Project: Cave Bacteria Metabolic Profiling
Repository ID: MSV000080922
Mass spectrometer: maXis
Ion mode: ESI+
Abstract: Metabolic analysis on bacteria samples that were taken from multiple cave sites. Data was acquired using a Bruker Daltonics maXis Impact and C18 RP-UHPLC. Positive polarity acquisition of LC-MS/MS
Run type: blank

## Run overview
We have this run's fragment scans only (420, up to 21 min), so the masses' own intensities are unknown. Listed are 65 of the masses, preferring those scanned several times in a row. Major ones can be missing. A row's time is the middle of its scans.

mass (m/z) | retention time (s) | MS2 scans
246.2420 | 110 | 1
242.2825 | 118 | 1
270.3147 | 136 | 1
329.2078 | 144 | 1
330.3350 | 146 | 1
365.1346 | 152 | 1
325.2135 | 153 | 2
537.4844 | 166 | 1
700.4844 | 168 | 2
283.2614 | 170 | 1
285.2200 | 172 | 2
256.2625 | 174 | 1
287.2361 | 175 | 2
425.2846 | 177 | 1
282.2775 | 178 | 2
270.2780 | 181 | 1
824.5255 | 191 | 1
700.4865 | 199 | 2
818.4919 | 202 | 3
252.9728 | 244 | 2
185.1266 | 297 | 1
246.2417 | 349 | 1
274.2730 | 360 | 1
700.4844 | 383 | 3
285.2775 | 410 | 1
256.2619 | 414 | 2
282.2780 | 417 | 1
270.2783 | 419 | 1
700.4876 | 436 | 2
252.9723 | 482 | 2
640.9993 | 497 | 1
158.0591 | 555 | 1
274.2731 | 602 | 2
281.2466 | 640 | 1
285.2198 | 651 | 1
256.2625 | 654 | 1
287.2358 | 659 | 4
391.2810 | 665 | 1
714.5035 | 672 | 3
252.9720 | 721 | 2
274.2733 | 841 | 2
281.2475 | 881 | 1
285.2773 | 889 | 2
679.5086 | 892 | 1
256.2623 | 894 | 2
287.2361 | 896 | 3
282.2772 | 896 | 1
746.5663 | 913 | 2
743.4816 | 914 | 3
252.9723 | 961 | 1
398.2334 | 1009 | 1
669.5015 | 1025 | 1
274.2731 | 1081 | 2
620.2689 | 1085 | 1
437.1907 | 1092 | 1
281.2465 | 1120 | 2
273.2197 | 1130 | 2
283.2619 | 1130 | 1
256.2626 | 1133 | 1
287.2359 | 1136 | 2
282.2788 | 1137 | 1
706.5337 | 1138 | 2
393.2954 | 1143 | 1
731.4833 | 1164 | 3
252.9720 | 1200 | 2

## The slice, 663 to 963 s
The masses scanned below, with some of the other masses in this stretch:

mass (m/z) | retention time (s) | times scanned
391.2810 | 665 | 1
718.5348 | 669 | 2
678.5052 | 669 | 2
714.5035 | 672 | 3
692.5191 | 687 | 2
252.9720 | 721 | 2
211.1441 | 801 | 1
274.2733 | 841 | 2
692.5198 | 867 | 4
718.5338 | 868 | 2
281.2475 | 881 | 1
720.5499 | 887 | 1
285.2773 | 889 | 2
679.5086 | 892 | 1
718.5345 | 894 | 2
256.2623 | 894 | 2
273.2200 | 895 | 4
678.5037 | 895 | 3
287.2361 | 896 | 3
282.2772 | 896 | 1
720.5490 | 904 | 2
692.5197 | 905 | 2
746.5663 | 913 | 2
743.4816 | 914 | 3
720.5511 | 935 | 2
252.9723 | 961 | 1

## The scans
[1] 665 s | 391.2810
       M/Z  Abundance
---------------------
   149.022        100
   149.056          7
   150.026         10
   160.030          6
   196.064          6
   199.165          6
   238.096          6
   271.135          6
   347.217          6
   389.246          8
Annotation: Best ion formula, uncertain: C24H39O4+. (p = 0.66). Class: Benzene and substituted derivatives.
Peak assignments: 149.022: C8H5O3+

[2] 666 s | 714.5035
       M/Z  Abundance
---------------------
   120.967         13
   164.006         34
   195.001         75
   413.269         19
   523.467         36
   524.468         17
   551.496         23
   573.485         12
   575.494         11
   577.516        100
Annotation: A weak lead: PE 32:0, C37H74NO8P, [M+Na]+. (p = 0.57).
Peak assignments: 120.967: C2H2O4P+; 413.269: C19H42O7P+; 573.485: C35H66NaO4+; 577.516: C35H70NaO4+

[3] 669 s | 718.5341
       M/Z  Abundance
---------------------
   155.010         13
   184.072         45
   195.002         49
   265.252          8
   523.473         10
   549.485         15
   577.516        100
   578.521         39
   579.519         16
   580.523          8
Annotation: Best ion formula, uncertain: C39H77NO8P+. (p = 0.85).
Peak assignments: 155.010: C3H8O5P+; 184.072: C5H15NO4P+; 265.252: C18H33O+; 523.473: C33H63O4+; 577.516: C37H69O4+

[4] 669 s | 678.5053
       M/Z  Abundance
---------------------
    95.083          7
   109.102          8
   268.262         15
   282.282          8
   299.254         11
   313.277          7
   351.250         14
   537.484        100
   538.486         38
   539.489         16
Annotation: Level 3: PE 31:0 | C36H72NO8P | [M+H]+.
Peak assignments: 109.102: C8H13+; 268.262: C17H34NO+; 282.282: C18H36NO+; 351.250: C21H35O4+; 537.484: C34H65O4+

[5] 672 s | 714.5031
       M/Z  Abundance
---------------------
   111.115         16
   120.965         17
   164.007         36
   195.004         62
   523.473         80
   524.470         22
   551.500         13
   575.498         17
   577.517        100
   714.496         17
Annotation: Low-mass fragments fit 111.115 C8H15+. Ranked ion formulas (unconfirmed): C37H74NNaO8P+, score 0.36.

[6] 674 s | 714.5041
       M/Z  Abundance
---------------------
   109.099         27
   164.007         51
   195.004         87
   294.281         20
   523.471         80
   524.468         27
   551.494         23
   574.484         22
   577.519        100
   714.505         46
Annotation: Best ion formula, uncertain: C37H74NNaO8P+. Another ion of the same compound would help confirm this. (p = 0.66).
Peak assignments: 164.007: C2H8NNaO4P+; 294.281: C19H36NO+; 577.519: C35H70NaO4+; 714.505: C37H74NNaO8P+ (precursor)

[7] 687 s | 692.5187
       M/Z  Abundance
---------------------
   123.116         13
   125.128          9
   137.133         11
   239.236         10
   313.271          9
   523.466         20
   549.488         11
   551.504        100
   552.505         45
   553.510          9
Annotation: Lipid: PE 32:0 (C37H74NO8P, [M+H]+).
Peak assignments: 123.116: C9H15+; 137.133: C10H17+; 239.236: C16H31O+; 313.271: C19H37O3+; 549.488: C35H65O4+; 551.504: C35H67O4+

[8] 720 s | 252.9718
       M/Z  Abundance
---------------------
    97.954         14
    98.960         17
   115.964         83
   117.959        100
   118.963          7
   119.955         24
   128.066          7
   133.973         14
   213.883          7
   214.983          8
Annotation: Likely inorganic or metal-containing ion. This scan alone may not settle the call. (p = 0.70)

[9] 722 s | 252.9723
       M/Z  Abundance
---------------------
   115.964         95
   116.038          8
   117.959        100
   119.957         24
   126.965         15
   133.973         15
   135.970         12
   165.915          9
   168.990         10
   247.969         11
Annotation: Likely inorganic or metal-containing ion. This scan alone may not settle the call. (p = 0.73)

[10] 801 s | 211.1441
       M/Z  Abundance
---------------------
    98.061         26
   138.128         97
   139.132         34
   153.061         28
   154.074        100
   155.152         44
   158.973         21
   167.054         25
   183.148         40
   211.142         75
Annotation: Tentatively Cyclo(proline-leucine), CC(C)CC1NC(=O)C2CCCN2C1=O or a related isomer (C11H18N2O2, [M+H]+). Some main peaks are unassigned, so the spectrum may be mixed.

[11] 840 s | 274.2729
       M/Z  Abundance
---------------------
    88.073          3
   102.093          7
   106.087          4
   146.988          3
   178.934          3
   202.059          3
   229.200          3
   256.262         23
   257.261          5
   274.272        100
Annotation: Best ion formula, uncertain: C16H36NO2+.

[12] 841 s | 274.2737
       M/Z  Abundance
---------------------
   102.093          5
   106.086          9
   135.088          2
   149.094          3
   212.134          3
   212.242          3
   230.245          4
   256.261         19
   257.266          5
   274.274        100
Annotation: Best ion formula, uncertain: C16H36NO2+. (p = 0.89).
Candidates, with the chance of each: Palmitic acid, CCCCCCCCCCCCCCCC(=O)O as [M+NH4]+, p=9%; Lauryldiethanolamine, CCCCCCCCCCCCN(CCO)CCO as [M+H]+, p=6%; something else, p=85%
Peak assignments: 102.093: C5H12NO+; 106.086: C4H12NO2+; 230.245: C14H32NO+ loss of C2H4O; 256.261: C16H34NO+ loss of H2O; 274.274: C16H36NO2+ (precursor)

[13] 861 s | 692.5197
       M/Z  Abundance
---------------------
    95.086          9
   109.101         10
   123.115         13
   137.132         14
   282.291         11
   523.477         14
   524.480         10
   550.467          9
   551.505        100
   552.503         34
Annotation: [M+H]+ of PE 32:0, C37H74NO8P (rule-based lipid annotation). Sum composition; the individual chains are not resolved.
Peak assignments: 95.086: C7H11+; 109.101: C8H13+; 137.132: C10H17+; 523.477: C33H63O4+; 524.480: C36H62NO+; 551.505: C35H67O4+

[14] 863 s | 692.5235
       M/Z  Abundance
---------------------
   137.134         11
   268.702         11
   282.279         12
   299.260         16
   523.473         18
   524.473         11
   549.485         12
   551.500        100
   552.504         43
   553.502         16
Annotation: [M+H]+ of PE 32:0, C37H74NO8P (rule-based lipid annotation).
Peak assignments: 137.134: C10H17+; 282.279: C18H36NO+; 299.260: C18H35O3+; 523.473: C33H63O4+; 551.500: C35H67O4+

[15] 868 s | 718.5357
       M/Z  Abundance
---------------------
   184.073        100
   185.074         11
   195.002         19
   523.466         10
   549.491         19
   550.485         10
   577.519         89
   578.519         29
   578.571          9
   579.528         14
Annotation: The ion is C39H77NO8P+. (p = 0.97). Class: Glycerophospholipids.
Peak assignments: 184.073: C5H15NO4P+; 549.491: C35H65O4+; 550.485: C34H64NO4+; 577.519: C37H69O4+

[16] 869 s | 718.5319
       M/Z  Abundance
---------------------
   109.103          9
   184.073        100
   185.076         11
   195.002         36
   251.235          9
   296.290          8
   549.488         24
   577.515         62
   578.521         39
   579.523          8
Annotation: Best ion formula, uncertain: C39H77NO8P+. (p = 0.81).
Peak assignments: 109.103: C8H13+; 184.073: C5H15NO4P+; 251.235: C17H31O+; 549.488: C35H65O4+

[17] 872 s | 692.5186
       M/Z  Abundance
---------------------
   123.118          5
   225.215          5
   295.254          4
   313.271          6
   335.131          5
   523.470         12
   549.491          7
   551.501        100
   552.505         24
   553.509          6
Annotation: PE 32:0, C37H74NO8P, [M+H]+; phosphatidylethanolamine by its class-specific fragments.
Peak assignments: 123.118: C9H15+; 313.271: C19H37O3+; 549.491: C35H65O4+; 551.501: C35H67O4+

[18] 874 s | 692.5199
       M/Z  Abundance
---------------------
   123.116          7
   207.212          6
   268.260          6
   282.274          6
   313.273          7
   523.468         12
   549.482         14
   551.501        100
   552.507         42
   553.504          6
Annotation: phosphatidylethanolamine; PE 32:0; C37H74NO8P; [M+H]+. Sum composition; the individual chains are not resolved.
Peak assignments: 123.116: C9H15+; 207.212: C15H27+; 268.260: C17H34NO+; 313.273: C19H37O3+; 551.501: C35H67O4+

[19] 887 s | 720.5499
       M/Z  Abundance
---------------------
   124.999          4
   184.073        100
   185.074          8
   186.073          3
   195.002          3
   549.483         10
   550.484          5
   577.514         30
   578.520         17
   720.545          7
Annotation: [M+H]+ of PC 31:0, C39H78NO8P (rule-based lipid annotation).
Peak assignments: 184.073: C5H15NO4P+; 549.483: C35H65O4+; 550.484: C34H64NO4+

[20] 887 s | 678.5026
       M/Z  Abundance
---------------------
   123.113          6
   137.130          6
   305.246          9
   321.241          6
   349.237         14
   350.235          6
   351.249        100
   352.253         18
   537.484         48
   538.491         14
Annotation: phosphatidylethanolamine; PE 31:0; C36H72NO8P; [M+H]+. Sum composition; the individual chains are not resolved.
Peak assignments: 305.246: C20H33O2+; 321.241: C20H33O3+; 349.237: C21H33O4+; 350.235: C20H32NO4+

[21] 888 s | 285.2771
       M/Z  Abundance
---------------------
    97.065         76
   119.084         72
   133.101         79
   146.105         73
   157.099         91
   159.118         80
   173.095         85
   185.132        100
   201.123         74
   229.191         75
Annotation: Best ion formula, uncertain: C18H37O2+. This scan alone may not settle the call. Some main peaks are unassigned, so the spectrum may be mixed.

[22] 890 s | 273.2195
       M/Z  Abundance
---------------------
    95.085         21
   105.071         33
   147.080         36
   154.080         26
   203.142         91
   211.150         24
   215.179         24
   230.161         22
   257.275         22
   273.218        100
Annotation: Best ion formula, uncertain: C19H29O+.

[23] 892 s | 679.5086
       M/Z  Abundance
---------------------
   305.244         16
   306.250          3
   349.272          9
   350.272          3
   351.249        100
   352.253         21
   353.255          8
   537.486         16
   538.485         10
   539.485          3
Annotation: Best ion formula, uncertain: C36H73NO8P+. What was isolated is the M+1 isotope of that ion. (p = 0.75)

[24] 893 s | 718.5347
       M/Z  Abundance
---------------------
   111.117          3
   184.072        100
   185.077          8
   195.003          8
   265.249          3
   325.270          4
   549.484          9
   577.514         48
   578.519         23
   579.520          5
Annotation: The ion is C39H77NO8P+. (p = 1.00).
Peak assignments: 184.072: C5H15NO4P+; 195.003: C5H8O6P+

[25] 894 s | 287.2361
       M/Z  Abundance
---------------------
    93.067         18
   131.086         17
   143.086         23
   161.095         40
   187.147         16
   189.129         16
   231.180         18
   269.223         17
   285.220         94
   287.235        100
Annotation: The ion is C20H31O+. (p = 1.00).
Peak assignments: 131.086: C10H11+; 143.086: C11H11+; 161.095: C11H13O+; 187.147: C14H19+; 189.129: C13H17O+ loss of C7H14; 287.235: C20H31O+ (precursor)

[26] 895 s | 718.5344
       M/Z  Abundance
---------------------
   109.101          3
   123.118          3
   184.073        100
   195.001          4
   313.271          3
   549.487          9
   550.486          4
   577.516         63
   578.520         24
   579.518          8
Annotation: The ion is C39H77NO8P+. (p = 1.00).
Peak assignments: 184.073: C5H15NO4P+; 549.487: C35H65O4+; 577.516: C37H69O4+

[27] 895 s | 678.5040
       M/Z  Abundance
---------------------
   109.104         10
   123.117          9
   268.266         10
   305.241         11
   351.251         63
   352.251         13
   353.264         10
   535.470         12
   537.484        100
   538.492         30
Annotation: [M+H]+ of PE 31:0, C36H72NO8P (rule-based lipid annotation).
Peak assignments: 123.117: C9H15+; 268.266: C17H34NO+; 351.251: C21H35O4+; 352.251: C20H34NO4+

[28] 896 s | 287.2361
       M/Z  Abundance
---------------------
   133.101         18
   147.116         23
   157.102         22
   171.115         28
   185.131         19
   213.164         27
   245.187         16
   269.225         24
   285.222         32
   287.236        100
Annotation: The ion is C20H31O+. (p = 1.00).
Peak assignments: 133.101: C10H13+; 147.116: C11H15+; 157.102: C12H13+; 171.115: C13H15+; 185.131: C14H17+; 213.164: C16H21+ loss of C4H10O; 269.225: C20H29+ loss of H2O; 287.236: C20H31O+ (precursor)

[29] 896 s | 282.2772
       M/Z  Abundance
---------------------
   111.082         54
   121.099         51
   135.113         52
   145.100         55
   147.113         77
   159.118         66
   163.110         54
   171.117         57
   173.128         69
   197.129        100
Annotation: Best ion formula, uncertain: C18H36NO+. May be an in-source fragment. Some main peaks are unassigned, so the spectrum may be mixed.

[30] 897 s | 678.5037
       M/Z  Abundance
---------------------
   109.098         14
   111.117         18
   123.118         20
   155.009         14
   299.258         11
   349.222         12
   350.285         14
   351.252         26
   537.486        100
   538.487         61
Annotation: Level 3: PE 31:0 | C36H72NO8P | [M+H]+. Only the total of carbons and double bonds is known.
Peak assignments: 111.117: C8H15+; 123.118: C9H15+; 299.258: C18H35O3+; 351.252: C21H35O4+; 537.486: C34H65O4+

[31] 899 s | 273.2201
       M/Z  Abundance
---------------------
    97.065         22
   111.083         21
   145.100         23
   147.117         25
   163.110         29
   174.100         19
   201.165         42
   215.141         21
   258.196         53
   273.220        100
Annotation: Best ion formula, uncertain: C19H29O+. (p = 0.86).
Peak assignments: 97.065: C6H9O+; 145.100: C11H13+; 147.117: C11H15+; 163.110: C11H15O+; 201.165: C15H21+ loss of C4H8O; 215.141: C15H19O+ loss of C4H10; 273.220: C19H29O+ (precursor)

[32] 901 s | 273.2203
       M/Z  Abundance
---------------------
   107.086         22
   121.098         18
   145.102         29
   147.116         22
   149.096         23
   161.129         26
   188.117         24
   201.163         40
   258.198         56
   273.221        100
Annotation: Best ion formula, uncertain: C19H29O+. (p = 0.80).
Peak assignments: 107.086: C8H11+; 145.102: C11H13+; 147.116: C11H15+; 149.096: C10H13O+; 201.163: C15H21+ loss of C4H8O; 273.221: C19H29O+ (precursor)

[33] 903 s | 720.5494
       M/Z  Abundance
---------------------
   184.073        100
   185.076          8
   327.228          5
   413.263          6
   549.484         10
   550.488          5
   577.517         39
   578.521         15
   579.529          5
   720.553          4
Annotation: The ion is C39H79NO8P+. (p = 1.00).
Peak assignments: 184.073: C5H15NO4P+; 413.263: C19H42O7P+; 549.484: C35H65O4+; 720.553: C39H79NO8P+ (precursor)

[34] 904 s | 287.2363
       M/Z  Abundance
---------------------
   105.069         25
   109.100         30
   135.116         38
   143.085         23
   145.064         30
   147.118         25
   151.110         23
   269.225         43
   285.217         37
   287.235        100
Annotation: The ion is C20H31O+. (p = 1.00).
Peak assignments: 105.069: C8H9+; 109.100: C8H13+; 135.116: C10H15+; 143.085: C11H11+; 145.064: C10H9O+; 147.118: C11H15+; 269.225: C20H29+ loss of H2O; 287.235: C20H31O+ (precursor)

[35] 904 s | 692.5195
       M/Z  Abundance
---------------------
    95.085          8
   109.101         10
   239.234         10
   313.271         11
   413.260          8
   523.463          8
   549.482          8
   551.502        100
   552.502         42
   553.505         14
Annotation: Lipid: PE 32:0 (C37H74NO8P, [M+H]+). Only the total of carbons and double bonds is known.
Peak assignments: 95.085: C7H11+; 109.101: C8H13+; 313.271: C19H37O3+; 551.502: C35H67O4+; 552.502: C34H66NO4+

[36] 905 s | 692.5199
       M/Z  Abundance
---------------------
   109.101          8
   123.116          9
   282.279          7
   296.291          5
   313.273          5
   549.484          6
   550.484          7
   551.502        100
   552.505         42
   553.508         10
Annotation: [M+H]+ of PE 32:0, C37H74NO8P (rule-based lipid annotation).
Peak assignments: 109.101: C8H13+; 123.116: C9H15+; 282.279: C18H36NO+; 313.273: C19H37O3+; 550.484: C34H64NO4+; 551.502: C35H67O4+

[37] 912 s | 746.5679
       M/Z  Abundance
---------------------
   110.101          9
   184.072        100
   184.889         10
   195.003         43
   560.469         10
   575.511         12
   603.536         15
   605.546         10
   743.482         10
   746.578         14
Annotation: Best ion formula, uncertain: C41H81NO8P+. (p = 0.74).
Peak assignments: 184.072: C5H15NO4P+; 603.536: C39H71O4+; 746.578: C41H81NO8P+ (precursor)

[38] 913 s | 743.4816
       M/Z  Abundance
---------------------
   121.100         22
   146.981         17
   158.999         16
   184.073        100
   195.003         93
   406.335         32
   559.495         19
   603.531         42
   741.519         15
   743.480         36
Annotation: No annotation.

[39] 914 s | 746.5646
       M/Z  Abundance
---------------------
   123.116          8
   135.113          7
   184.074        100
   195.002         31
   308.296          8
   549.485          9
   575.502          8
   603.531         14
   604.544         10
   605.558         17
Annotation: Best ion formula, uncertain: C41H81NO8P+. (p = 0.74). Class: Glycerophospholipids.
Peak assignments: 123.116: C9H15+; 308.296: C20H38NO+; 575.502: C37H67O4+; 604.544: C35H75NO4P+; 605.558: C36H78O4P+

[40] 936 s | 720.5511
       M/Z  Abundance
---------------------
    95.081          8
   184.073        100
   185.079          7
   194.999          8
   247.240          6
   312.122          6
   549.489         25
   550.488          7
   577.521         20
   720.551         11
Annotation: Fragments are those of a phosphatidylcholine. Mass fits PC 31:0, C39H78NO8P, as [M+H]+. Only the total of carbons and double bonds is known.
Peak assignments: 184.073: C5H15NO4P+; 247.240: C18H31+; 549.489: C35H65O4+; 577.521: C37H69O4+; 720.551: C39H79NO8P+ (precursor)

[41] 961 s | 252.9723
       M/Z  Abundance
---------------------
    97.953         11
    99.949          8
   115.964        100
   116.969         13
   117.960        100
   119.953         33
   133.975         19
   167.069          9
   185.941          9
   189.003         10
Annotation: Likely inorganic or metal-containing ion. This scan alone may not settle the call. (p = 0.75)

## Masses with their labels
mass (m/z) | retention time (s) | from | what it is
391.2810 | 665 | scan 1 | tentatively C24H39O4+
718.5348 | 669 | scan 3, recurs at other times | tentatively C39H77NO8P+ (perhaps background, or a peak's tail)
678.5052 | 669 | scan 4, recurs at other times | PE 31:0, C36H72NO8P [M+H]+ (perhaps background, or a peak's tail)
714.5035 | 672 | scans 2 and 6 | tentatively PE 32:0, C37H74NO8P [M+Na]+
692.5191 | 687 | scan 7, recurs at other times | PE 32:0, C37H74NO8P [M+H]+ (perhaps background, or a peak's tail)
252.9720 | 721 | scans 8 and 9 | probably an inorganic or metal-containing ion
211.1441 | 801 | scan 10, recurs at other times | tentatively Cyclo(proline-leucine) or an isomer, C11H18N2O2 [M+H]+ (the spectrum may be mixed) (perhaps background, or a peak's tail)
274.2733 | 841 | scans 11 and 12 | tentatively C16H36NO2+
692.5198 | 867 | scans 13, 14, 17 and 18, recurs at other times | PE 32:0, C37H74NO8P [M+H]+ (perhaps background, or a peak's tail)
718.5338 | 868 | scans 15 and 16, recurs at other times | C39H77NO8P+ (perhaps background, or a peak's tail)
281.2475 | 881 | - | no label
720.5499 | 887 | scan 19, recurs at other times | PC 31:0, C39H78NO8P [M+H]+ (perhaps background, or a peak's tail)
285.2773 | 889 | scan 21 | tentatively C18H37O2+ (the spectrum may be mixed)
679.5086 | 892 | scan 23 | perhaps an isotope peak of C36H73NO8P+
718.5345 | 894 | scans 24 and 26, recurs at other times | C39H77NO8P+ (perhaps background, or a peak's tail)
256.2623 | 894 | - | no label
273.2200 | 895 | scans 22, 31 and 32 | tentatively C19H29O+
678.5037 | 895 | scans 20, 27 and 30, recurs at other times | PE 31:0, C36H72NO8P [M+H]+ (perhaps background, or a peak's tail)
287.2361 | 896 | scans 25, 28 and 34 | C20H31O+
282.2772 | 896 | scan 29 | tentatively C18H36NO+ (the spectrum may be mixed)
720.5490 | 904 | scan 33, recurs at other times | C39H79NO8P+ (perhaps background, or a peak's tail)
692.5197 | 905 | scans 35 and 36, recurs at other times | PE 32:0, C37H74NO8P [M+H]+ (perhaps background, or a peak's tail)
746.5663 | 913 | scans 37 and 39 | tentatively C41H81NO8P+
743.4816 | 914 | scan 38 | no label
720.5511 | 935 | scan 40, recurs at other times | PC 31:0, C39H78NO8P [M+H]+ (perhaps background, or a peak's tail)
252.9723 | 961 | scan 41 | probably an inorganic or metal-containing ion